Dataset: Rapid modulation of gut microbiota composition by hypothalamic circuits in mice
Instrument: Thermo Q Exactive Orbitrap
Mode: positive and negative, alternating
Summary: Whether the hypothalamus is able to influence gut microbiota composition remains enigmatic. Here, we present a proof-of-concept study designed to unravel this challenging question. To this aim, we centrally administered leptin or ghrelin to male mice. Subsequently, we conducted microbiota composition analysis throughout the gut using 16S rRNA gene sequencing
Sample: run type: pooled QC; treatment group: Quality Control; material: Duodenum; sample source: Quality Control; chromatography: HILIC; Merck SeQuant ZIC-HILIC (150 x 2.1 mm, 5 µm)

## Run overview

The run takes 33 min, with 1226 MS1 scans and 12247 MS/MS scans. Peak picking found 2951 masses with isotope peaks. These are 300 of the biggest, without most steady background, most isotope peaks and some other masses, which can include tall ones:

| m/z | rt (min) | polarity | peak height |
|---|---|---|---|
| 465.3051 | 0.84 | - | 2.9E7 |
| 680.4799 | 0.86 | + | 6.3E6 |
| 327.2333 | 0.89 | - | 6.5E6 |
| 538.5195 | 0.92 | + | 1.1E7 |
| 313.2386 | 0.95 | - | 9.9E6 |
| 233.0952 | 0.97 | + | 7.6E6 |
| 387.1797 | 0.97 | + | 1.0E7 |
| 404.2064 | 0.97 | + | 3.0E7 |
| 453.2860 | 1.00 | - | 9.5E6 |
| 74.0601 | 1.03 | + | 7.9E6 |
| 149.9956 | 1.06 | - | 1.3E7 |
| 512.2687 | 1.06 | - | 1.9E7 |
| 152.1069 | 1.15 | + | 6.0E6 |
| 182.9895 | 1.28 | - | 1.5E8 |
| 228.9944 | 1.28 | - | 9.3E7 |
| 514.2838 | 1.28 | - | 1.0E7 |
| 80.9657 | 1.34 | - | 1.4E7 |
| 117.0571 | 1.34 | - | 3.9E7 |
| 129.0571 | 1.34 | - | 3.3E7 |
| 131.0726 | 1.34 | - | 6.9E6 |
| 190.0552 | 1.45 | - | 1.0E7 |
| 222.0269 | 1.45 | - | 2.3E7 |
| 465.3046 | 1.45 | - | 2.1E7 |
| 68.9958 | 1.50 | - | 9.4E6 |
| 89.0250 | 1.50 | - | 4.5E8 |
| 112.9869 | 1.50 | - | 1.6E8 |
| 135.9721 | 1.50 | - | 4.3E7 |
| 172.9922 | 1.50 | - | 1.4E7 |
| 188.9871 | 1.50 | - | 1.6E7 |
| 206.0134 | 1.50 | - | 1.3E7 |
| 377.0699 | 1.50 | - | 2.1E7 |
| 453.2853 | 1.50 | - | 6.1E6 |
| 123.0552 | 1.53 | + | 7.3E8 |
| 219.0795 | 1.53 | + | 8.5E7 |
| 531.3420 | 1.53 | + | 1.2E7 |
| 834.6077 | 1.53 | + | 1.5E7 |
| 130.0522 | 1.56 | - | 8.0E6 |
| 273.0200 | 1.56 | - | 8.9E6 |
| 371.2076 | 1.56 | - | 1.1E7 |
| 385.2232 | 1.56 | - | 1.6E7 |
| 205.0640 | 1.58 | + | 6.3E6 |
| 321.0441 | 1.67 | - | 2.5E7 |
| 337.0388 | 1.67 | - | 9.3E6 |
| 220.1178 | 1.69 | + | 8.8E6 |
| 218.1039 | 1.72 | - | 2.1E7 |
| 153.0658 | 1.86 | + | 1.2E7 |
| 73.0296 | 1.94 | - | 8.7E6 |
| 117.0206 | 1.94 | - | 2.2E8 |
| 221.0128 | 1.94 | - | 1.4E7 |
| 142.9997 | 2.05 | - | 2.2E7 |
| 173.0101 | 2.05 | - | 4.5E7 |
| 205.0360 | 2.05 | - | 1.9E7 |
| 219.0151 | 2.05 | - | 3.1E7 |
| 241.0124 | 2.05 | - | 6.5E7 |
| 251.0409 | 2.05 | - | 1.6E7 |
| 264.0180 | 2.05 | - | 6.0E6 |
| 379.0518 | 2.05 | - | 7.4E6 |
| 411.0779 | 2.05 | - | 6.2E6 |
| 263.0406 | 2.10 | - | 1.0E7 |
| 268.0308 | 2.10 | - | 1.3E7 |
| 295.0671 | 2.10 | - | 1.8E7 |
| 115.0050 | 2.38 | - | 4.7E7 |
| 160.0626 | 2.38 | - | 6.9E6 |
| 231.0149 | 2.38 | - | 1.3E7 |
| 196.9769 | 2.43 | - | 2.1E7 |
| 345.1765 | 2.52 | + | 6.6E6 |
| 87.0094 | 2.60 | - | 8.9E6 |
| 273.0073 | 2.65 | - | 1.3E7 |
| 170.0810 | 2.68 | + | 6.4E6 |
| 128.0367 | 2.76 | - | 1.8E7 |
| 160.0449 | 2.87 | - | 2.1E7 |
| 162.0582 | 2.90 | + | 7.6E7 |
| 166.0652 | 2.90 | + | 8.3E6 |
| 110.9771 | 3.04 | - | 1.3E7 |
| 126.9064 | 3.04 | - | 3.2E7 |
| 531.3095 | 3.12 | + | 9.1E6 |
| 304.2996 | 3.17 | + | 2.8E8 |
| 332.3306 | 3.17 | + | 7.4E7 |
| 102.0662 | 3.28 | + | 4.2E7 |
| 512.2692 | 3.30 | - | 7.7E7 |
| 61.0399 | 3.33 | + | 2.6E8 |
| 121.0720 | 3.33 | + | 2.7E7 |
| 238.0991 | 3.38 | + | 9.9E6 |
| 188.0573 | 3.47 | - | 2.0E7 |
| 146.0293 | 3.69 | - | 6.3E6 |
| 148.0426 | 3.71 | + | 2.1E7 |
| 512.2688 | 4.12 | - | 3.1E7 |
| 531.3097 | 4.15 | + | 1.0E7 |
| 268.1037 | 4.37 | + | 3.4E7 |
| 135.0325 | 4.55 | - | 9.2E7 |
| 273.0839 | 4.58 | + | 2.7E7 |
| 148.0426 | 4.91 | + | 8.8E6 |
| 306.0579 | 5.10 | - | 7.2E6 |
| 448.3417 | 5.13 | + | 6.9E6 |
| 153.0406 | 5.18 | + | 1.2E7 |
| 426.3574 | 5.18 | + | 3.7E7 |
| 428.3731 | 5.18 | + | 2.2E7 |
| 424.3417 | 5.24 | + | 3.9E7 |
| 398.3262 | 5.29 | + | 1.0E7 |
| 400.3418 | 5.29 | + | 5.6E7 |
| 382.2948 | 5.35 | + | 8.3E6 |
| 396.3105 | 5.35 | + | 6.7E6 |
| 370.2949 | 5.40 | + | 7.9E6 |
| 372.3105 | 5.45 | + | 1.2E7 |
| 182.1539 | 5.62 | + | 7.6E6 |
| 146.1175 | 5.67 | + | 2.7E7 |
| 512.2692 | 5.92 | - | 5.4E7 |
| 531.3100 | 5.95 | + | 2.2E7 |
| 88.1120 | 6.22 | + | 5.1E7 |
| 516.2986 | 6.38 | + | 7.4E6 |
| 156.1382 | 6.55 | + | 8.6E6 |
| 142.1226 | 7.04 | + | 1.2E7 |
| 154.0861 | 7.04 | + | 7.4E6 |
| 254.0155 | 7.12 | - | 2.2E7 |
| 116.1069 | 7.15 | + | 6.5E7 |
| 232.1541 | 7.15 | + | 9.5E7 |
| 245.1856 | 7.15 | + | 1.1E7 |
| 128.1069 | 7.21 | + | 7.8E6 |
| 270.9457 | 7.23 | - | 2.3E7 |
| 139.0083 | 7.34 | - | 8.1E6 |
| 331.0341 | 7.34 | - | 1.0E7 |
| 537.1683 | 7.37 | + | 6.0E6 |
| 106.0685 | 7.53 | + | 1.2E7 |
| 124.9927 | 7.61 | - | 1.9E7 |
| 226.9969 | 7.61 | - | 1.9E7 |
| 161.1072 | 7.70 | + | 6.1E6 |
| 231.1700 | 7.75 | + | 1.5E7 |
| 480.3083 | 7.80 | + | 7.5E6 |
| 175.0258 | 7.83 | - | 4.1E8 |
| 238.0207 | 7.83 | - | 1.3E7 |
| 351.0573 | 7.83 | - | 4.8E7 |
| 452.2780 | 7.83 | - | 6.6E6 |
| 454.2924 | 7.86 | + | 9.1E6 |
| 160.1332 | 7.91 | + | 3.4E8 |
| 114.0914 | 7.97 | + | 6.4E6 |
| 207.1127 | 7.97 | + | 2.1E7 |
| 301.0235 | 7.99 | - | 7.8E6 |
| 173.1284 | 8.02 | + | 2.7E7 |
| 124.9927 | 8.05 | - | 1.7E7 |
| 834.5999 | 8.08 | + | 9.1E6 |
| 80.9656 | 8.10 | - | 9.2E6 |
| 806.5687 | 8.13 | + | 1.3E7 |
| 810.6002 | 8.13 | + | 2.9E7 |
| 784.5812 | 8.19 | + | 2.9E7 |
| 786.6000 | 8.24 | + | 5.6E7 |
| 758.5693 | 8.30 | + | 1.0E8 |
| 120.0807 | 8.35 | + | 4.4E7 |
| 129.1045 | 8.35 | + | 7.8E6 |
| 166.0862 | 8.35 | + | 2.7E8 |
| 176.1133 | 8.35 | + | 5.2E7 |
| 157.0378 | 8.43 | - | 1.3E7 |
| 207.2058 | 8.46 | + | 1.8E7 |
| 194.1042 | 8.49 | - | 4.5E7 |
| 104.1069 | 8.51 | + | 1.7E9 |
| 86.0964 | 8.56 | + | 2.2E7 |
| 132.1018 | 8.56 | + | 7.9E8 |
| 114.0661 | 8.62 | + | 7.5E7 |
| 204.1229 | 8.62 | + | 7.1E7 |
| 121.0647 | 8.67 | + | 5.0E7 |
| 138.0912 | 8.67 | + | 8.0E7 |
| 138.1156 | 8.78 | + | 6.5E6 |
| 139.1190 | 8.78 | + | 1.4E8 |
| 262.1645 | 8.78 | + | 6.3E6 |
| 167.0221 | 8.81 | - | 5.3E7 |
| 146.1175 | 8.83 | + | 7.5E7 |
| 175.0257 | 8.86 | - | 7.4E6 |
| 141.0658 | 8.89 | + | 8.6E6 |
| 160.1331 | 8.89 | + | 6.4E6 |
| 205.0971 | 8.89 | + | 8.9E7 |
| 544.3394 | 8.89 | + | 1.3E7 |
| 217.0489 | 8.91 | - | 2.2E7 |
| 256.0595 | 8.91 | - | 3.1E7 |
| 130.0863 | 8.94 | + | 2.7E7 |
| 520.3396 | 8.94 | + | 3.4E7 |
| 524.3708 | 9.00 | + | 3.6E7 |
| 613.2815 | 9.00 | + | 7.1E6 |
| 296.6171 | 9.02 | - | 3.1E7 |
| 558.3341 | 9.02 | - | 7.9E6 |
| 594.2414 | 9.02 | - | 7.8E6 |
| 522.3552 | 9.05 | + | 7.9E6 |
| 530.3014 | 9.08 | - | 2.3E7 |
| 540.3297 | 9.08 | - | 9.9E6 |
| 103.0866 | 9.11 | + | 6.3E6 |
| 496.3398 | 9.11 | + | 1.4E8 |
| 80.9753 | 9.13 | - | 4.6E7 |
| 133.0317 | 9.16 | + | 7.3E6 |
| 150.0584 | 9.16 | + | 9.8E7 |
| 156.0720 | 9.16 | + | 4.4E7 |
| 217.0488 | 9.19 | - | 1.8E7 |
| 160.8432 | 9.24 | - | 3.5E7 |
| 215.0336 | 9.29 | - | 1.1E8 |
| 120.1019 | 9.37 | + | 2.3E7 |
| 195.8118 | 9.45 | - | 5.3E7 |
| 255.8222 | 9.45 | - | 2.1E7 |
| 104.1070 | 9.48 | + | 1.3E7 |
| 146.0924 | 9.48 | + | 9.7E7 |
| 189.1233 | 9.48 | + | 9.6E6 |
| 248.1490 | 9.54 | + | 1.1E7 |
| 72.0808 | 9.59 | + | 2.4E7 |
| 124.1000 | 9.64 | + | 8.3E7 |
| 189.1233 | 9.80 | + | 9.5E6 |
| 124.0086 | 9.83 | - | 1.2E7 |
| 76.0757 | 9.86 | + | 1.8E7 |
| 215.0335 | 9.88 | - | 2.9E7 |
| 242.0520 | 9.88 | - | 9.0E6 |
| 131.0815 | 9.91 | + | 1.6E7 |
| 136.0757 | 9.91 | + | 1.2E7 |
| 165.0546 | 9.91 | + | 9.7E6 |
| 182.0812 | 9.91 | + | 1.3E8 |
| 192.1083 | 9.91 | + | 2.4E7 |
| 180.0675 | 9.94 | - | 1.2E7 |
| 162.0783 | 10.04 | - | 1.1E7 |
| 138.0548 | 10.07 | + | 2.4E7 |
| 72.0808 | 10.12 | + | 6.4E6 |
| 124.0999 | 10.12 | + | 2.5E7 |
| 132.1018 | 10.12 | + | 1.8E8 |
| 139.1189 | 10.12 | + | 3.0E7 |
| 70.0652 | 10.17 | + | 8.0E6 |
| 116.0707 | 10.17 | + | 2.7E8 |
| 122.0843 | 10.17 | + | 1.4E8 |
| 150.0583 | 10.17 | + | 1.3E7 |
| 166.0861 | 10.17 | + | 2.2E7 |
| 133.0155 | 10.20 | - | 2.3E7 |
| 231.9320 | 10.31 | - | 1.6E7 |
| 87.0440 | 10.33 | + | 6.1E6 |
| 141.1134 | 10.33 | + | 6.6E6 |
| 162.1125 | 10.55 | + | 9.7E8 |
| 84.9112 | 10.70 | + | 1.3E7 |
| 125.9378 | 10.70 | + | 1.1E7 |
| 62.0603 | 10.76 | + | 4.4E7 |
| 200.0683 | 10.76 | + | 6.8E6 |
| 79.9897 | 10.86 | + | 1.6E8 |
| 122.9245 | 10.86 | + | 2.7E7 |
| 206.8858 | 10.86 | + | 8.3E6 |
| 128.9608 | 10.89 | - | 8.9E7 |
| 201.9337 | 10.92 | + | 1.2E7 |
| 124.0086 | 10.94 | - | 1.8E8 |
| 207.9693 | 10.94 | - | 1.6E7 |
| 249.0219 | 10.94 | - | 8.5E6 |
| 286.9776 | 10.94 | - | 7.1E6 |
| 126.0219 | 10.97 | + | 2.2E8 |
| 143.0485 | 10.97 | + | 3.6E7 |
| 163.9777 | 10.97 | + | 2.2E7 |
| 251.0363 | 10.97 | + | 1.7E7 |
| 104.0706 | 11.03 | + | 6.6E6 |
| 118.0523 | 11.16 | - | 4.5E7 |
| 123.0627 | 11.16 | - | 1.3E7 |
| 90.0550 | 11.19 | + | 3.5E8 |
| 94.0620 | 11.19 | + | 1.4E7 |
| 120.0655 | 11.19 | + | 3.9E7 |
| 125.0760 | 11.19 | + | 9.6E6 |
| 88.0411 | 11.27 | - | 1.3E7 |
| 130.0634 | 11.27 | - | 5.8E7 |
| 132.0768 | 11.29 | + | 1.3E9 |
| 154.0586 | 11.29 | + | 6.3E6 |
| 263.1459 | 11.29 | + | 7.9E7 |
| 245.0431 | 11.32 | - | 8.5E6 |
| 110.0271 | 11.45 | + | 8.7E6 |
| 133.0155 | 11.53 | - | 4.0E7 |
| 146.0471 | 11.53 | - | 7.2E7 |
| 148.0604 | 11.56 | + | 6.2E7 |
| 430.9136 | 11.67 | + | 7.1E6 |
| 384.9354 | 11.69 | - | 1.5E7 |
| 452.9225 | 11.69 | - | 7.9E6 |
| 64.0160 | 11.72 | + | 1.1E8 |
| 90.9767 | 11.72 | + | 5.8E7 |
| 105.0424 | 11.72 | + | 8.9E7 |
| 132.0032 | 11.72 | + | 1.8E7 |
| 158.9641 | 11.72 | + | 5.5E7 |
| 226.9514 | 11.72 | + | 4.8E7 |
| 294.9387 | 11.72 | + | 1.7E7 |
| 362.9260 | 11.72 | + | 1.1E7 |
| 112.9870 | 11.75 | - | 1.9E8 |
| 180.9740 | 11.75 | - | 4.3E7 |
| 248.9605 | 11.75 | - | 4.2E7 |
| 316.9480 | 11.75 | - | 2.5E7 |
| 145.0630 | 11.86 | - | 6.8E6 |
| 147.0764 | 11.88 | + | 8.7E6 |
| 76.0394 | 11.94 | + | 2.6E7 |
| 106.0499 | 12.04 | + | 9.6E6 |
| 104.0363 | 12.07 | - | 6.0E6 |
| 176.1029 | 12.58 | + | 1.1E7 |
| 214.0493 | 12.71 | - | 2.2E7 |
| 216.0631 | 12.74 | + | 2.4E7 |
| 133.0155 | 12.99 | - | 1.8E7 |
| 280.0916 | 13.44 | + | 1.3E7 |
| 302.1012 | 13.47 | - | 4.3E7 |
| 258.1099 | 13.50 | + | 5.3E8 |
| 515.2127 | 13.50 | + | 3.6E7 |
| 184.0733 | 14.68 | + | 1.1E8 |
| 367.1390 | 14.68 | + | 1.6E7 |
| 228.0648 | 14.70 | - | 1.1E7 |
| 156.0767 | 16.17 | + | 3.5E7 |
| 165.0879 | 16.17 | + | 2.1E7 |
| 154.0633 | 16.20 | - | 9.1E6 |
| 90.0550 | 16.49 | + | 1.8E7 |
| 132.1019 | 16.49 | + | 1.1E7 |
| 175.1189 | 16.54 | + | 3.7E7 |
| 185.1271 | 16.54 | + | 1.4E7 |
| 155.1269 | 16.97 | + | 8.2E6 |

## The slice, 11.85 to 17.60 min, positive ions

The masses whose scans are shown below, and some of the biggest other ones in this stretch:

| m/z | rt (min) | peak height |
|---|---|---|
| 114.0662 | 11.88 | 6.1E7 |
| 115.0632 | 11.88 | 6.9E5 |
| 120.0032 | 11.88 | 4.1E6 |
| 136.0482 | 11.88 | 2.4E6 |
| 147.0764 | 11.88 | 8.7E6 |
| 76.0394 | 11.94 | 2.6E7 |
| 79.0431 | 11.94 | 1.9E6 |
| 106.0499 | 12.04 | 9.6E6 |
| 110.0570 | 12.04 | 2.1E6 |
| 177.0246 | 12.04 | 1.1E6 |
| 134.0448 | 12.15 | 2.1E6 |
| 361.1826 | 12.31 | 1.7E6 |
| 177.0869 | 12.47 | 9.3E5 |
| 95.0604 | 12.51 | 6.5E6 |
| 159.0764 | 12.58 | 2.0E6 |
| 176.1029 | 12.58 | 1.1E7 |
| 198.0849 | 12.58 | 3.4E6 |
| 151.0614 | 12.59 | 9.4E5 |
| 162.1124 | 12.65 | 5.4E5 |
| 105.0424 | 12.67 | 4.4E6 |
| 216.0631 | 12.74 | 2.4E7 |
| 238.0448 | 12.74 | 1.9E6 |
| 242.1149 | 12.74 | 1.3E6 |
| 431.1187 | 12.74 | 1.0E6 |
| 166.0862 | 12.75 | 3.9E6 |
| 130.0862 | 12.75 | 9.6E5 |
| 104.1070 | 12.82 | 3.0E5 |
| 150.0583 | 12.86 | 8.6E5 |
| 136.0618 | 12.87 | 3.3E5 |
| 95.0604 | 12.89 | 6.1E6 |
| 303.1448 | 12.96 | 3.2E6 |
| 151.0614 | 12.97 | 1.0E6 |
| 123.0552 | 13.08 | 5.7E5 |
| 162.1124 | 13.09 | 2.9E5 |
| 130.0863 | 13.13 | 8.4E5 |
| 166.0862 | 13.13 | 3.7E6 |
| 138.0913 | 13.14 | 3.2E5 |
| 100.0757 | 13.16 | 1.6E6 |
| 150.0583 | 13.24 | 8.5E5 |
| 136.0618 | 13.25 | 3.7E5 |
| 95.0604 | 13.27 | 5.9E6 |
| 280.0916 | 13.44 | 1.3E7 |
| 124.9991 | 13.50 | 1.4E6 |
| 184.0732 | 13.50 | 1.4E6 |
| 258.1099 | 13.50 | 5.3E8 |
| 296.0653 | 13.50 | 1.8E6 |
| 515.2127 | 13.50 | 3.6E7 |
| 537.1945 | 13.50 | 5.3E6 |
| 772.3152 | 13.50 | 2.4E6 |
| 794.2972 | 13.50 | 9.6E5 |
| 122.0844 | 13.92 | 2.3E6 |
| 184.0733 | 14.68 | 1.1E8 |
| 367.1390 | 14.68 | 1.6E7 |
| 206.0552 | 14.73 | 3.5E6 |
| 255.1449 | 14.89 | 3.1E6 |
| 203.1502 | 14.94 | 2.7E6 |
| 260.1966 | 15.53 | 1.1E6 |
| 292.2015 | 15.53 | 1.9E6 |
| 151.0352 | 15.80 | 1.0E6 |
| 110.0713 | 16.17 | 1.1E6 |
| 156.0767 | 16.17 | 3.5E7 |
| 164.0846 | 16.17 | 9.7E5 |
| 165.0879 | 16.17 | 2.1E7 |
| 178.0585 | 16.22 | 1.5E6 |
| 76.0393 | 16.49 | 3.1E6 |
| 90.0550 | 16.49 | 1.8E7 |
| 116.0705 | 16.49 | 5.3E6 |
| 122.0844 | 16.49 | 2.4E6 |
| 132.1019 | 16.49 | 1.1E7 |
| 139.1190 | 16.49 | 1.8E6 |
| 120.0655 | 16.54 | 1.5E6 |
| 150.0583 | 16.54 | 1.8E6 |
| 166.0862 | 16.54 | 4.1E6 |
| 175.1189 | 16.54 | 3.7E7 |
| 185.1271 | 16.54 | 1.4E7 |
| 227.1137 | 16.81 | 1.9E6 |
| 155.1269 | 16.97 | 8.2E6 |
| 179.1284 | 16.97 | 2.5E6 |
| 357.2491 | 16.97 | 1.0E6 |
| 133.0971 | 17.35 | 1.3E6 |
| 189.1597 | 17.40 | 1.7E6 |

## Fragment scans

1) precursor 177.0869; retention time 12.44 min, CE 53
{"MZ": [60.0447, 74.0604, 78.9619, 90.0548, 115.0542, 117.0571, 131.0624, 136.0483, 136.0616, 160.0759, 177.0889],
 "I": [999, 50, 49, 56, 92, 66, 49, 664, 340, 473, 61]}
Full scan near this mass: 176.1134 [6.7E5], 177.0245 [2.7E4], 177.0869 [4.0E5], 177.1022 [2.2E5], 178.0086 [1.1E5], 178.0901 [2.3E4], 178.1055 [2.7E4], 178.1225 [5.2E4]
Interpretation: Ion formula C6H13N2O4+; adduct and structure open. Class: Carboxylic acids and derivatives.
Assigned peaks:
- 177.0889 = C6H13N2O4+ precursor
- 90.0548 = C3H8NO2+
- 74.0604 = C3H8NO+
- 60.0447 = C2H6NO+

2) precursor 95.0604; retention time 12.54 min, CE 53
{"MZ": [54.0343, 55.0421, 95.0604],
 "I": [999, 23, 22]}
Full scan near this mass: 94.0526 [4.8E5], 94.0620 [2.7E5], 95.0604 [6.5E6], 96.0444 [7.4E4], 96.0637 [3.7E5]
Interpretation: Ion formula C5H7N2+; adduct and structure open.
Assigned peaks:
- 95.0604 = C5H7N2+ precursor
- 54.0343 = C3H4N+

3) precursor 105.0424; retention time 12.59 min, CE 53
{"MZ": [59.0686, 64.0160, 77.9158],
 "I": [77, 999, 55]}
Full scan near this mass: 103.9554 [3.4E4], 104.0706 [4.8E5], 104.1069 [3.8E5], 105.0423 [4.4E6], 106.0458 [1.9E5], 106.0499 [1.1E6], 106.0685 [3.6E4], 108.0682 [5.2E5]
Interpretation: Ion formula C4H6N2Na+; adduct and structure open. Another ion of the same compound would help confirm this.
Assigned peaks:
- 64.0160 = C2H3NNa+

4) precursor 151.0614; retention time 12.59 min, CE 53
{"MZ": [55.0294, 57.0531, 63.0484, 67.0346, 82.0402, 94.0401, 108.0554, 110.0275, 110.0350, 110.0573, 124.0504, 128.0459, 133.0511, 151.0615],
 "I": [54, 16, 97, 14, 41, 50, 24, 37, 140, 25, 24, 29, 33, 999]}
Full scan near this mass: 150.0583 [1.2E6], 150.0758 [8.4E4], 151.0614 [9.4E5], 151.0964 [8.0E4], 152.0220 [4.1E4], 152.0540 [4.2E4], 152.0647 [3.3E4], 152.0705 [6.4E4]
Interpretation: Ion formula C6H7N4O+; adduct and structure open. Class: Imidazopyrimidines.
Assigned peaks:
- 151.0615 = C6H7N4O+ precursor
- 133.0511 = C6H5N4+
- 124.0504 = C5H6N3O+
- 110.0350 = C4H4N3O+
- 108.0554 = C5H6N3+
- 94.0401 = C4H4N3+
- 82.0402 = C3H4N3+
- 55.0294 = C2H3N2+

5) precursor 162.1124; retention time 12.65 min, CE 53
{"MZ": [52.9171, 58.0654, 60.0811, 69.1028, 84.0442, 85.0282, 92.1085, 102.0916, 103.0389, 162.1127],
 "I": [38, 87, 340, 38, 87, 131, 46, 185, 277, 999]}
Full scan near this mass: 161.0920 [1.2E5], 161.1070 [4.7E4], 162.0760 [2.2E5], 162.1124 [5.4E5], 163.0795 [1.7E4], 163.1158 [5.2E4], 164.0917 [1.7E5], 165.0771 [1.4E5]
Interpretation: Ion formula C7H16NO3+; adduct and structure open. Class: Organonitrogen compounds.
Assigned peaks:
- 162.1127 = C7H16NO3+ precursor
- 103.0389 = C4H7O3+
- 102.0916 = C5H12NO+
- 85.0282 = C4H5O2+
- 84.0442 = C4H6NO+
- 60.0811 = C3H10N+
- 58.0654 = C3H8N+

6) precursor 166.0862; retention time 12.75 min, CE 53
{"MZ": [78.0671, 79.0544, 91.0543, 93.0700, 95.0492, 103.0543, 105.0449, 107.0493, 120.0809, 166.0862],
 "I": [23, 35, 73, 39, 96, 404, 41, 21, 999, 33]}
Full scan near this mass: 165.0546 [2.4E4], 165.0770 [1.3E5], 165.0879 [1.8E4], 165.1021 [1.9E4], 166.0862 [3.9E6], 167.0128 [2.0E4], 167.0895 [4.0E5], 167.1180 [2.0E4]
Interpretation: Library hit: Phenylalanine; C9H11NO2; [M+H]+; NC(Cc1ccccc1)C(=O)O. No standard was run, so an isomer is possible. Belongs to Organic acids and derivatives > Carboxylic acids and derivatives.
Assigned peaks:
- 166.0862 = C9H12NO2+ precursor
- 120.0809 = C8H10N+ phenylalanine immonium
- 107.0493 = C7H7O+
- 103.0543 = C8H7+
- 95.0492 = C6H7O+
- 93.0700 = C7H9+ from *Cc1ccccc1
- 91.0543 = C7H7+ benzyl/tropylium
- 79.0544 = C6H7+ from *c1ccccc1

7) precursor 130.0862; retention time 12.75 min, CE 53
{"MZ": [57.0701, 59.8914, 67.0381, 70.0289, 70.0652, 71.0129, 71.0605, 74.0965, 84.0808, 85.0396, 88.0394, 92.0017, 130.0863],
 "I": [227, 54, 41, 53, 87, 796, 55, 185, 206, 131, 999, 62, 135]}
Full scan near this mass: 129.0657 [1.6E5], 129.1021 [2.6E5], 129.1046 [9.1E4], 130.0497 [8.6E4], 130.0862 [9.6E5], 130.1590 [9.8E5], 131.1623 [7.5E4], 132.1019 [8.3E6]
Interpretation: Ion C6H12NO2+, likely [M+H]+ of C6H11NO2; structure open.
Assigned peaks:
- 130.0863 = C6H12NO2+ precursor
- 88.0394 = C3H6NO2+
- 84.0808 = C5H10N+
- 74.0965 = C4H12N+
- 71.0129 = C3H3O2+
- 70.0652 = C4H8N+
- 70.0289 = C3H4NO+
- 57.0701 = C4H9+
Chance of each structure for C6H11NO2 [M+H]+:
- 0.09 CC(C)NC(=O)C=CO (in silico)
- 0.03 3-propoxyprop-2-enamide, CCCOC=CC(N)=O
- 0.03 3-hydroxy-N-propylprop-2-enamide, CCCNC(=O)C=CO
- 0.85 not listed

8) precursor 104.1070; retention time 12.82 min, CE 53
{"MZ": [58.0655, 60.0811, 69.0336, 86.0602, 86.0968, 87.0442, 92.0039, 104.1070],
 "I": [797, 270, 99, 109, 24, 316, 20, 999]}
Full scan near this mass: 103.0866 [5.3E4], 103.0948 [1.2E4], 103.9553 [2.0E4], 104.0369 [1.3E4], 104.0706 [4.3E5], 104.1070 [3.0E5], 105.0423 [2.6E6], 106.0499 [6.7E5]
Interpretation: Ion formula C5H14NO+; adduct and structure open. Class: Organonitrogen compounds. May be an in-source fragment.
Assigned peaks:
- 104.1070 = C5H14NO+ precursor
- 60.0811 = C3H10N+
- 58.0655 = C3H8N+

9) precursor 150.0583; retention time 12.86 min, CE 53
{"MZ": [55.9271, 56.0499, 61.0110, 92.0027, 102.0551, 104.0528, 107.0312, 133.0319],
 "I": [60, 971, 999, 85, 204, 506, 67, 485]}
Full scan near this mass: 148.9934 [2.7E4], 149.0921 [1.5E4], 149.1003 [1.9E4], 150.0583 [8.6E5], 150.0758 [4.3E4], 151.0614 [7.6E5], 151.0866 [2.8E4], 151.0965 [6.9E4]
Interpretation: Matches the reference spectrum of Methionine. Formula C5H11NO2S, ion [M+H]+, structure CSCCC(N)C(=O)O. Compound class: Organic acids and derivatives > Carboxylic acids and derivatives.
Assigned peaks:
- 133.0319 = C5H9O2S+
- 104.0528 = C4H10NS+
- 102.0551 = C4H8NO2+
- 61.0110 = C2H5S+
- 56.0499 = C3H6N+

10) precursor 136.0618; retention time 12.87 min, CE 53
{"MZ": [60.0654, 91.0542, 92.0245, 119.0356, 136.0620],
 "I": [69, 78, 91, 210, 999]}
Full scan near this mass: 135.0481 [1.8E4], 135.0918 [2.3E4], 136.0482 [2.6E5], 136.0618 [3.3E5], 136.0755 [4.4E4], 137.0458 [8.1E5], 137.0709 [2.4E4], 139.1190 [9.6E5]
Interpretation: Ion formula C5H6N5+; adduct and structure open. Class: Imidazopyrimidines.
Assigned peaks:
- 136.0620 = C5H6N5+ precursor
- 119.0356 = C5H3N4+
- 92.0245 = C4H2N3+

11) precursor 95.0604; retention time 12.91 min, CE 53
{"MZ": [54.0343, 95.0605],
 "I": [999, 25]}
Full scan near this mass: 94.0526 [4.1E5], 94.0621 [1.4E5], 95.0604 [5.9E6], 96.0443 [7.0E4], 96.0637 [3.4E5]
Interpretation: Ion formula C5H7N2+; adduct and structure open.
Assigned peaks:
- 95.0605 = C5H7N2+ precursor
- 54.0343 = C3H4N+

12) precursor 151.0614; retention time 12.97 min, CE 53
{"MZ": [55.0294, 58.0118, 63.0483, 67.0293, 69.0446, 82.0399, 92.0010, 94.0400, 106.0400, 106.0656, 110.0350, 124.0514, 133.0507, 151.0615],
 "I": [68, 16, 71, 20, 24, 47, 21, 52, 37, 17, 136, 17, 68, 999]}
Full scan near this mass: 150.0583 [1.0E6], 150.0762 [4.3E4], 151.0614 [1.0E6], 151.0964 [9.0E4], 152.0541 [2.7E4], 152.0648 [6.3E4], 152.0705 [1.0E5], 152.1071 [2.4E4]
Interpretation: Ion formula C6H7N4O+; adduct and structure open. Class: Imidazopyrimidines.
Assigned peaks:
- 151.0615 = C6H7N4O+ precursor
- 133.0507 = C6H5N4+
- 124.0514 = C5H6N3O+
- 110.0350 = C4H4N3O+
- 106.0400 = C5H4N3+
- 94.0400 = C4H4N3+
- 92.0010 = C4N2O+•
- 82.0399 = C3H4N3+
- 69.0446 = C3H5N2+
- 67.0293 = C3H3N2+
- 55.0294 = C2H3N2+

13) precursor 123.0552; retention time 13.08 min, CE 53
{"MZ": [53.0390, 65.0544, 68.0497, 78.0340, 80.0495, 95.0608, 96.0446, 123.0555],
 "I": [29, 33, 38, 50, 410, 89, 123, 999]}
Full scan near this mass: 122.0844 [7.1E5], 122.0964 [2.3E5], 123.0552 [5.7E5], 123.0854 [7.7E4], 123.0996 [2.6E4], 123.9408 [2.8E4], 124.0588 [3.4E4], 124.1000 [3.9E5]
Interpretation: [M+H]+, C6H6N2O, NC(=O)c1cccnc1, Nicotinamide [level 2] Regioisomers cannot be ruled out by MS2. (Pyridines and derivatives).
Assigned peaks:
- 123.0555 = C6H7N2O+ precursor
- 96.0446 = C5H6NO+
- 80.0495 = C5H6N+
- 78.0340 = C5H4N+
- 68.0497 = C4H6N+
- 53.0390 = C4H5+

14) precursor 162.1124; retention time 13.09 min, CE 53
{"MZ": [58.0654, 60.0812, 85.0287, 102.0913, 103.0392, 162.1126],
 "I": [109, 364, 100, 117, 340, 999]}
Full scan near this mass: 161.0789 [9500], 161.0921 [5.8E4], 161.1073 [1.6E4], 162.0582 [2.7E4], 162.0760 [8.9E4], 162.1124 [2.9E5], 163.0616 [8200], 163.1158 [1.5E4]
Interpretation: Ion formula C7H16NO3+; adduct and structure open.
Assigned peaks:
- 162.1126 = C7H16NO3+ precursor
- 103.0392 = C4H7O3+
- 102.0913 = C5H12NO+
- 85.0287 = C4H5O2+
- 60.0812 = C3H10N+
- 58.0654 = C3H8N+

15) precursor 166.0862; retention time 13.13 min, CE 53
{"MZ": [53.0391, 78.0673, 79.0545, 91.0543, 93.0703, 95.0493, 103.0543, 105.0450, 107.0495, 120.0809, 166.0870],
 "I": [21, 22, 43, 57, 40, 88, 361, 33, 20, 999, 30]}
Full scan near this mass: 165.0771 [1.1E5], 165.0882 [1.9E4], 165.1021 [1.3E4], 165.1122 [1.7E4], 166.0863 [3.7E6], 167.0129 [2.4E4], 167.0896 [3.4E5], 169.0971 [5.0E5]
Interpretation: Level 2: Phenylalanine | C9H11NO2 | [M+H]+ | NC(Cc1ccccc1)C(=O)O. Belongs to Organic acids and derivatives > Carboxylic acids and derivatives.
Assigned peaks:
- 166.0870 = C9H12NO2+ precursor
- 120.0809 = C8H10N+ phenylalanine immonium
- 107.0495 = C7H7O+
- 103.0543 = C8H7+
- 95.0493 = C6H7O+
- 93.0703 = C7H9+ from *Cc1ccccc1
- 91.0543 = C7H7+ benzyl/tropylium
- 79.0545 = C6H7+ from *c1ccccc1
- 53.0391 = C4H5+

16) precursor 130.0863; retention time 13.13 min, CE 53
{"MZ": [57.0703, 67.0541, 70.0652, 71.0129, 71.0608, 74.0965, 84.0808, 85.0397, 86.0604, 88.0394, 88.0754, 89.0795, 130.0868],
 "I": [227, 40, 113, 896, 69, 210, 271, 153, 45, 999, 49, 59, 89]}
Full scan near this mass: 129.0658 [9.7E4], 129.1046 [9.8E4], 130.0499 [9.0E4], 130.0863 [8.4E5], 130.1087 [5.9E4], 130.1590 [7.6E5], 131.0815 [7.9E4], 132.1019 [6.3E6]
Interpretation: Ion C6H12NO2+, likely [M+H]+ of C6H11NO2; structure open.
Assigned peaks:
- 130.0868 = C6H12NO2+ precursor
- 88.0754 = C4H10NO+
- 88.0394 = C3H6NO2+
- 86.0604 = C4H8NO+
- 84.0808 = C5H10N+
- 74.0965 = C4H12N+
- 71.0129 = C3H3O2+
- 70.0652 = C4H8N+
- 57.0703 = C4H9+
Chance of each structure for C6H11NO2 [M+H]+:
- 0.09 CC(C)NC(=O)C=CO (in silico)
- 0.03 3-propoxyprop-2-enamide, CCCOC=CC(N)=O
- 0.03 3-hydroxy-N-propylprop-2-enamide, CCCNC(=O)C=CO
- 0.85 not listed

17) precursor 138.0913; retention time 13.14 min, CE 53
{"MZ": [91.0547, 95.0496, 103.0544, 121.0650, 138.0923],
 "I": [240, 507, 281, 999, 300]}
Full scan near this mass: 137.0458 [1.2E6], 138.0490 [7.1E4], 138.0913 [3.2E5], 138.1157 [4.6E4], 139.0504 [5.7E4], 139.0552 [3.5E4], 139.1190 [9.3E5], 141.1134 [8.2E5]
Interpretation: Ion formula C8H12NO+; adduct and structure open.
Assigned peaks:
- 138.0923 = C8H12NO+ precursor
- 121.0650 = C8H9O+
- 103.0544 = C8H7+
- 95.0496 = C6H7O+
- 91.0547 = C7H7+

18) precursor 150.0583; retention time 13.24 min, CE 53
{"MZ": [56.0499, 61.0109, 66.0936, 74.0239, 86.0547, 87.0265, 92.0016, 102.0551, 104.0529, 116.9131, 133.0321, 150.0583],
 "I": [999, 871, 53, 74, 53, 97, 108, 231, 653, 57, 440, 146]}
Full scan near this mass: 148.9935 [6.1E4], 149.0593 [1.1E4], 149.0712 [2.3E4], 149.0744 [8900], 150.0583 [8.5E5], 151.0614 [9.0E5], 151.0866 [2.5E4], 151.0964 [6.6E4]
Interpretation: Neutral formula C5H11NO2S ([M+H]+); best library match Methionine, SMILES CSCCC(N)C(=O)O. Compound class: Carboxylic acids and derivatives.
Assigned peaks:
- 150.0583 = C5H12NO2S+ precursor
- 133.0321 = C5H9O2S+
- 104.0529 = C4H10NS+
- 102.0551 = C4H8NO2+
- 87.0265 = C4H7S+
- 61.0109 = C2H5S+
- 56.0499 = C3H6N+

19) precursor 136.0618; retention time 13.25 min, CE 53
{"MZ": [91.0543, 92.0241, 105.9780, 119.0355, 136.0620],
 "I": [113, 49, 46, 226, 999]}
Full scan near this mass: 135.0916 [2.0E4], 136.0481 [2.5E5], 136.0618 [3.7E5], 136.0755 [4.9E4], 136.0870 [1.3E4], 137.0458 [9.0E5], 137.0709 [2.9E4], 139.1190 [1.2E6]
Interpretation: Ion formula C5H6N5+; adduct and structure open. Class: Imidazopyrimidines.
Assigned peaks:
- 136.0620 = C5H6N5+ precursor
- 119.0355 = C5H3N4+
- 92.0241 = C4H2N3+

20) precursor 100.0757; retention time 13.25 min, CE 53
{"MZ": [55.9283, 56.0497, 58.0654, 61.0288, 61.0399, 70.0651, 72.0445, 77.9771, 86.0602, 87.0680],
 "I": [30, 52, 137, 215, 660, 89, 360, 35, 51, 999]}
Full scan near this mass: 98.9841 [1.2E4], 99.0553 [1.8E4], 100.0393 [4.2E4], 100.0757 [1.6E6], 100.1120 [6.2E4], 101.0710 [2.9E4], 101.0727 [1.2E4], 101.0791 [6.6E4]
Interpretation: Ion formula C5H10NO+; adduct and structure open.
Assigned peaks:
- 86.0602 = C4H8NO+
- 72.0445 = C3H6NO+
- 70.0651 = C4H8N+
- 58.0654 = C3H8N+
- 56.0497 = C3H6N+

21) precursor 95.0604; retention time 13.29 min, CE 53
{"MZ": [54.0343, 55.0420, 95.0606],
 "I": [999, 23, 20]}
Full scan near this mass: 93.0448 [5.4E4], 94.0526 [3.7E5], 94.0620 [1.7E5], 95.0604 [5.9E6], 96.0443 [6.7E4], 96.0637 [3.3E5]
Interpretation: Ion formula C5H7N2+; adduct and structure open.
Assigned peaks:
- 95.0606 = C5H7N2+ precursor
- 54.0343 = C3H4N+

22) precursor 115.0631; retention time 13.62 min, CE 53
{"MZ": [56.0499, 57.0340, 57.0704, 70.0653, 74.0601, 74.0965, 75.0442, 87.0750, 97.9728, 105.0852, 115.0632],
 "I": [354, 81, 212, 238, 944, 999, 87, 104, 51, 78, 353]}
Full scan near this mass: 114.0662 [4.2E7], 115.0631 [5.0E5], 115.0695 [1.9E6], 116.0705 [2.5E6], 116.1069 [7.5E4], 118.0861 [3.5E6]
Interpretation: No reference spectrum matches. Formula: undetermined. Low-mass fragments fit 75.0442 C3H7O2+, 74.0601 C3H8NO+, 70.0653 C4H8N+, 57.0704 C4H9+, 57.0340 C3H5O+, 56.0499 C3H6N+. The spectrum may be mixed.

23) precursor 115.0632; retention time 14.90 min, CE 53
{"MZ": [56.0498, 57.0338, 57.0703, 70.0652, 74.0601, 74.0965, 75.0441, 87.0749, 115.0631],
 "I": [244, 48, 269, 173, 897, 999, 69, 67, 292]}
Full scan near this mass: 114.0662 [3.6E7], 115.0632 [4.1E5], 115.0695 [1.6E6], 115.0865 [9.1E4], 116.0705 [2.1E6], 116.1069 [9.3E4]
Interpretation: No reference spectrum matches. Formula: undetermined. Low-mass fragments fit 75.0441 C3H7O2+, 74.0601 C3H8NO+, 70.0652 C4H8N+, 57.0703 C4H9+, 56.0498 C3H6N+. The spectrum may be mixed.

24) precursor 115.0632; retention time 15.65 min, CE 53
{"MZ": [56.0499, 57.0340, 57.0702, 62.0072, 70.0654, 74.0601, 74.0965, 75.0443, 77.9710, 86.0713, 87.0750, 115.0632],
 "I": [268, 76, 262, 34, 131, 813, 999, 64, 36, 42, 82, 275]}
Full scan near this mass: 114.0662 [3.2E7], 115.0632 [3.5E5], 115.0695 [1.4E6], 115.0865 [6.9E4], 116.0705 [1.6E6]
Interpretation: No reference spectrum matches. Formula: undetermined. Low-mass fragments fit 75.0443 C3H7O2+, 74.0601 C3H8NO+, 70.0654 C4H8N+, 57.0702 C4H9+, 57.0340 C3H5O+, 56.0499 C3H6N+. The spectrum may be mixed.

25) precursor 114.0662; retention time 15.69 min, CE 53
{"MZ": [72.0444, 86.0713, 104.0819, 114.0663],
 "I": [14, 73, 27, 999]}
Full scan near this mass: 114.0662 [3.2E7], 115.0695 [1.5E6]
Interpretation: Likely Creatinine, CN1CC(=O)NC1=N (C4H7N3O, [M+H]+).
Assigned peaks:
- 114.0663 = C4H8N3O+ precursor
- 86.0713 = C3H8N3+
- 72.0444 = C3H6NO+
Chance of each structure:
- 0.71 Creatinine, CN1CC(=O)NC1=N as [M+H]+
- 0.05 Creatine, CN(CC(=O)O)C(=N)N as [M+H-H2O]+
- 0.24 not listed

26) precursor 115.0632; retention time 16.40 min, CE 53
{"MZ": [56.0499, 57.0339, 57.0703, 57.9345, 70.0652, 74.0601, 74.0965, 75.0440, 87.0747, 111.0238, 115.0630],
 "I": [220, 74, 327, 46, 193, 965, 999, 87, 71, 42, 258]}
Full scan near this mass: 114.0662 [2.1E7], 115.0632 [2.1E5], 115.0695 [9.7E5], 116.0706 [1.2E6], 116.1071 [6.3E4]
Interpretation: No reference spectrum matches. Formula: undetermined. Low-mass fragments fit 75.0440 C3H7O2+, 74.0601 C3H8NO+, 70.0652 C4H8N+, 57.0703 C4H9+, 57.0339 C3H5O+, 56.0499 C3H6N+. The spectrum may be mixed.

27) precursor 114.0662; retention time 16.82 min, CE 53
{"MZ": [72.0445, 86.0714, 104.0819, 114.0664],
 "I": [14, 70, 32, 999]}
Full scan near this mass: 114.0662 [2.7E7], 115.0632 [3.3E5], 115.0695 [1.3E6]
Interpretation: Ion formula C4H8N3O+; adduct and structure open. May be an in-source fragment.
Assigned peaks:
- 114.0664 = C4H8N3O+ precursor
- 86.0714 = C3H8N3+
- 72.0445 = C3H6NO+

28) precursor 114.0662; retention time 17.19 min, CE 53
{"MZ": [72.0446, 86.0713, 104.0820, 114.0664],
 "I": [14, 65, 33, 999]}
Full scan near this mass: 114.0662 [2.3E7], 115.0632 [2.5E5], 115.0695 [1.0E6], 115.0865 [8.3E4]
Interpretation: Ion formula C4H8N3O+; adduct and structure open. May be an in-source fragment.
Assigned peaks:
- 114.0664 = C4H8N3O+ precursor
- 86.0713 = C3H8N3+
- 72.0446 = C3H6NO+

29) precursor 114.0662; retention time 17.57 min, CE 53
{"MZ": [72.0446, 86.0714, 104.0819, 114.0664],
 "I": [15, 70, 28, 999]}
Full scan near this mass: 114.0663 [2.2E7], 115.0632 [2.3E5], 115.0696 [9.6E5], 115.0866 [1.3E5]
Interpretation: Ion formula C4H8N3O+; adduct and structure open. May be an in-source fragment.
Assigned peaks:
- 114.0664 = C4H8N3O+ precursor
- 86.0714 = C3H8N3+
- 72.0446 = C3H6NO+

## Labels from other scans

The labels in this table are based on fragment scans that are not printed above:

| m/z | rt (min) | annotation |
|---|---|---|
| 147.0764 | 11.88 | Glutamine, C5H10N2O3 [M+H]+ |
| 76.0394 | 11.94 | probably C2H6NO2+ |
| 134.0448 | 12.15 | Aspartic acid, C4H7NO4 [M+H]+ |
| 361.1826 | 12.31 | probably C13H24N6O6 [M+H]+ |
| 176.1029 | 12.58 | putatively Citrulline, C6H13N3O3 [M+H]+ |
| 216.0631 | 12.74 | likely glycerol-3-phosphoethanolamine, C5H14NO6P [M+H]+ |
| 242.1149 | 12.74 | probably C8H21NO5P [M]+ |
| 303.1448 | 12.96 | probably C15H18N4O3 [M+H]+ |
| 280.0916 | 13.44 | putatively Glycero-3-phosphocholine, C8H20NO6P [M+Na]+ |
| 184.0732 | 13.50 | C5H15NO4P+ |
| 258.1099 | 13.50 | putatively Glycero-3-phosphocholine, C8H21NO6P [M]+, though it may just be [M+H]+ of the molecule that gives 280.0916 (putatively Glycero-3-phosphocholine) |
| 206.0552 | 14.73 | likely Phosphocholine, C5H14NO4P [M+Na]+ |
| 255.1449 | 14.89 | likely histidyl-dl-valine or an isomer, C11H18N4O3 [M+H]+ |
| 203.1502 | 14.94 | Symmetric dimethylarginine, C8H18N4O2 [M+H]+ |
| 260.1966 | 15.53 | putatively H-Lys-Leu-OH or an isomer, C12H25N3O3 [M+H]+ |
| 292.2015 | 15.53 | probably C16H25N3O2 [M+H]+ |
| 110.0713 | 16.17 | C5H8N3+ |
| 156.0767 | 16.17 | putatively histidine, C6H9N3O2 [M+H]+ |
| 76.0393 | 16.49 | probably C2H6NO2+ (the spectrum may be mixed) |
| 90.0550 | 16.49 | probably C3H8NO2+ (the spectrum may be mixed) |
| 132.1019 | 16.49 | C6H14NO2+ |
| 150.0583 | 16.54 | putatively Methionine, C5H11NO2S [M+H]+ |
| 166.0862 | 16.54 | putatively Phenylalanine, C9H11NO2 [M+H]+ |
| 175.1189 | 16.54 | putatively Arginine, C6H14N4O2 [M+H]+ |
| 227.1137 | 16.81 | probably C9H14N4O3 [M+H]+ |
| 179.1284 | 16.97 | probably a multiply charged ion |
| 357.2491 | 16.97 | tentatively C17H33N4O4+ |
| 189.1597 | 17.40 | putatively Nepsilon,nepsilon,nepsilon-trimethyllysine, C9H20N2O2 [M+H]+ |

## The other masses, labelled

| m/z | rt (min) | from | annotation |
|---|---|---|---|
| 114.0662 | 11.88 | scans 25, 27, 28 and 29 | likely Creatinine, C4H7N3O [M+H]+ |
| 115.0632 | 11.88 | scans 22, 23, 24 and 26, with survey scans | probably an isotope peak of 114.0662 |
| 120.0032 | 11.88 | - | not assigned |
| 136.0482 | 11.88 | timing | probably [M+Na]+ of the molecule that gives 114.0662 (likely Creatinine) |
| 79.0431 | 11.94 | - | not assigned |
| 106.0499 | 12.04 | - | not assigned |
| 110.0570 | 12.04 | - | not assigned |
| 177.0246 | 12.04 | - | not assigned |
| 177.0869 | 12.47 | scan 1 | C6H13N2O4+ |
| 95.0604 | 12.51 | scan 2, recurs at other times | C5H7N2+ (perhaps background, or a peak's tail) |
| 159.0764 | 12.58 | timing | probably [M+H-NH3]+ of the molecule that gives 176.1029 (putatively Citrulline) |
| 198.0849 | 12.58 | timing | probably [M+Na]+ of the molecule that gives 176.1029 (putatively Citrulline) |
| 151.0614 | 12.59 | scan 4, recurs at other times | C6H7N4O+ (perhaps background, or a peak's tail) |
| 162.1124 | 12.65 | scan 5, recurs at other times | C7H16NO3+ (perhaps background, or a peak's tail) |
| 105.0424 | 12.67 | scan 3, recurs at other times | probably C4H6N2Na+ (perhaps background, or a peak's tail) |
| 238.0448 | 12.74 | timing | probably [M+Na]+ of the molecule that gives 216.0631 (likely glycerol-3-phosphoethanolamine) |
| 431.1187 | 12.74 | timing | probably [2M+H]+ of the molecule that gives 216.0631 (likely glycerol-3-phosphoethanolamine) |
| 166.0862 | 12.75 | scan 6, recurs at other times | putatively Phenylalanine, C9H11NO2 [M+H]+ (perhaps background, or a peak's tail) |
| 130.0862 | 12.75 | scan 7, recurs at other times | probably C6H11NO2 [M+H]+ (perhaps background, or a peak's tail) |
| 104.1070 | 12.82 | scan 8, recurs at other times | C5H14NO+ (perhaps background, or a peak's tail) |
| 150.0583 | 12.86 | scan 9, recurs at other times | putatively Methionine, C5H11NO2S [M+H]+ (perhaps background, or a peak's tail) |
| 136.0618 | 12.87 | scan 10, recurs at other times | C5H6N5+ (perhaps background, or a peak's tail) |
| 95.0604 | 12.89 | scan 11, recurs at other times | C5H7N2+ (perhaps background, or a peak's tail) |
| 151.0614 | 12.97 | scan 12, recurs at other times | C6H7N4O+ (perhaps background, or a peak's tail) |
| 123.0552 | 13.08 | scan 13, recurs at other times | putatively Nicotinamide, C6H6N2O [M+H]+ (perhaps background, or a peak's tail) |
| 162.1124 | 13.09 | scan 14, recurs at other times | C7H16NO3+ (perhaps background, or a peak's tail) |
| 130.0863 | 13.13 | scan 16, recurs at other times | probably C6H11NO2 [M+H]+ (perhaps background, or a peak's tail) |
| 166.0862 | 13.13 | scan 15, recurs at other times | putatively Phenylalanine, C9H11NO2 [M+H]+ (perhaps background, or a peak's tail) |
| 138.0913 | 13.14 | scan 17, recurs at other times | C8H12NO+ (perhaps background, or a peak's tail) |
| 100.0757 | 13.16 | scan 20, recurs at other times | C5H10NO+ (perhaps background, or a peak's tail) |
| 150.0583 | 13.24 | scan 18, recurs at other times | putatively Methionine, C5H11NO2S [M+H]+ (perhaps background, or a peak's tail) |
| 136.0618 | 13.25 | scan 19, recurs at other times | C5H6N5+ (perhaps background, or a peak's tail) |
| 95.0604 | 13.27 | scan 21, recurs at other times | C5H7N2+ (perhaps background, or a peak's tail) |
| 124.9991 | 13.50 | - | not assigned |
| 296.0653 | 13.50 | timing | probably [M+K]+ of the molecule that gives 280.0916 (putatively Glycero-3-phosphocholine) |
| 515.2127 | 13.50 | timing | probably [2M+H]+ of the molecule that gives 280.0916 (putatively Glycero-3-phosphocholine) |
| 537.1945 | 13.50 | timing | probably [2M+Na]+ of the molecule that gives 280.0916 (putatively Glycero-3-phosphocholine) |
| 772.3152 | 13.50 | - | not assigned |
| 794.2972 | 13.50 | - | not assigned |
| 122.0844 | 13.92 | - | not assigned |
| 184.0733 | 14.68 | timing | probably [M+H]+ of the molecule that gives 206.0552 (likely Phosphocholine) |
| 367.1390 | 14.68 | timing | probably [2M+H]+ of the molecule that gives 206.0552 (likely Phosphocholine) |
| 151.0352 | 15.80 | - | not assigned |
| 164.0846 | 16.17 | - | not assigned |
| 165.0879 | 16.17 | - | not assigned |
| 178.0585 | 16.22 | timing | probably [M+Na]+ of the molecule that gives 156.0767 (putatively histidine) |
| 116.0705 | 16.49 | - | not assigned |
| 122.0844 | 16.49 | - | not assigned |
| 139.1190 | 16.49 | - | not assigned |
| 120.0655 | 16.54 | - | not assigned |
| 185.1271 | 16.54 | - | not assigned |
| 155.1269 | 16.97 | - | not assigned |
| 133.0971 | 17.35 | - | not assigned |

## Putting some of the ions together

- At 11.88 min, 2 masses probably come from one molecule, likely Creatinine (C4H7N3O): 114.0662 [M+H]+ and 136.0482 [M+Na]+.
- At 12.58 min, 3 masses probably come from one molecule, putatively Citrulline (C6H13N3O3): 176.1029 [M+H]+, 198.0849 [M+Na]+ and 159.0764 [M+H-NH3]+.
- At 12.74 min, 3 masses probably come from one molecule, likely glycerol-3-phosphoethanolamine (C5H14NO6P): 216.0631 [M+H]+, 238.0448 [M+Na]+ and 431.1187 [2M+H]+.
- At 13.44 min, 4 masses probably come from one molecule, putatively Glycero-3-phosphocholine (C8H20NO6P): 280.0916 [M+Na]+, 296.0653 [M+K]+, 515.2127 [2M+H]+ and 537.1945 [2M+Na]+.
- At 14.73 min, 3 masses probably come from one molecule, likely Phosphocholine (C5H14NO4P): 206.0552 [M+Na]+, 184.0733 [M+H]+ and 367.1390 [2M+H]+.
- At 16.17 min, 2 masses probably come from one molecule, putatively histidine (C6H9N3O2): 156.0767 [M+H]+ and 178.0585 [M+Na]+.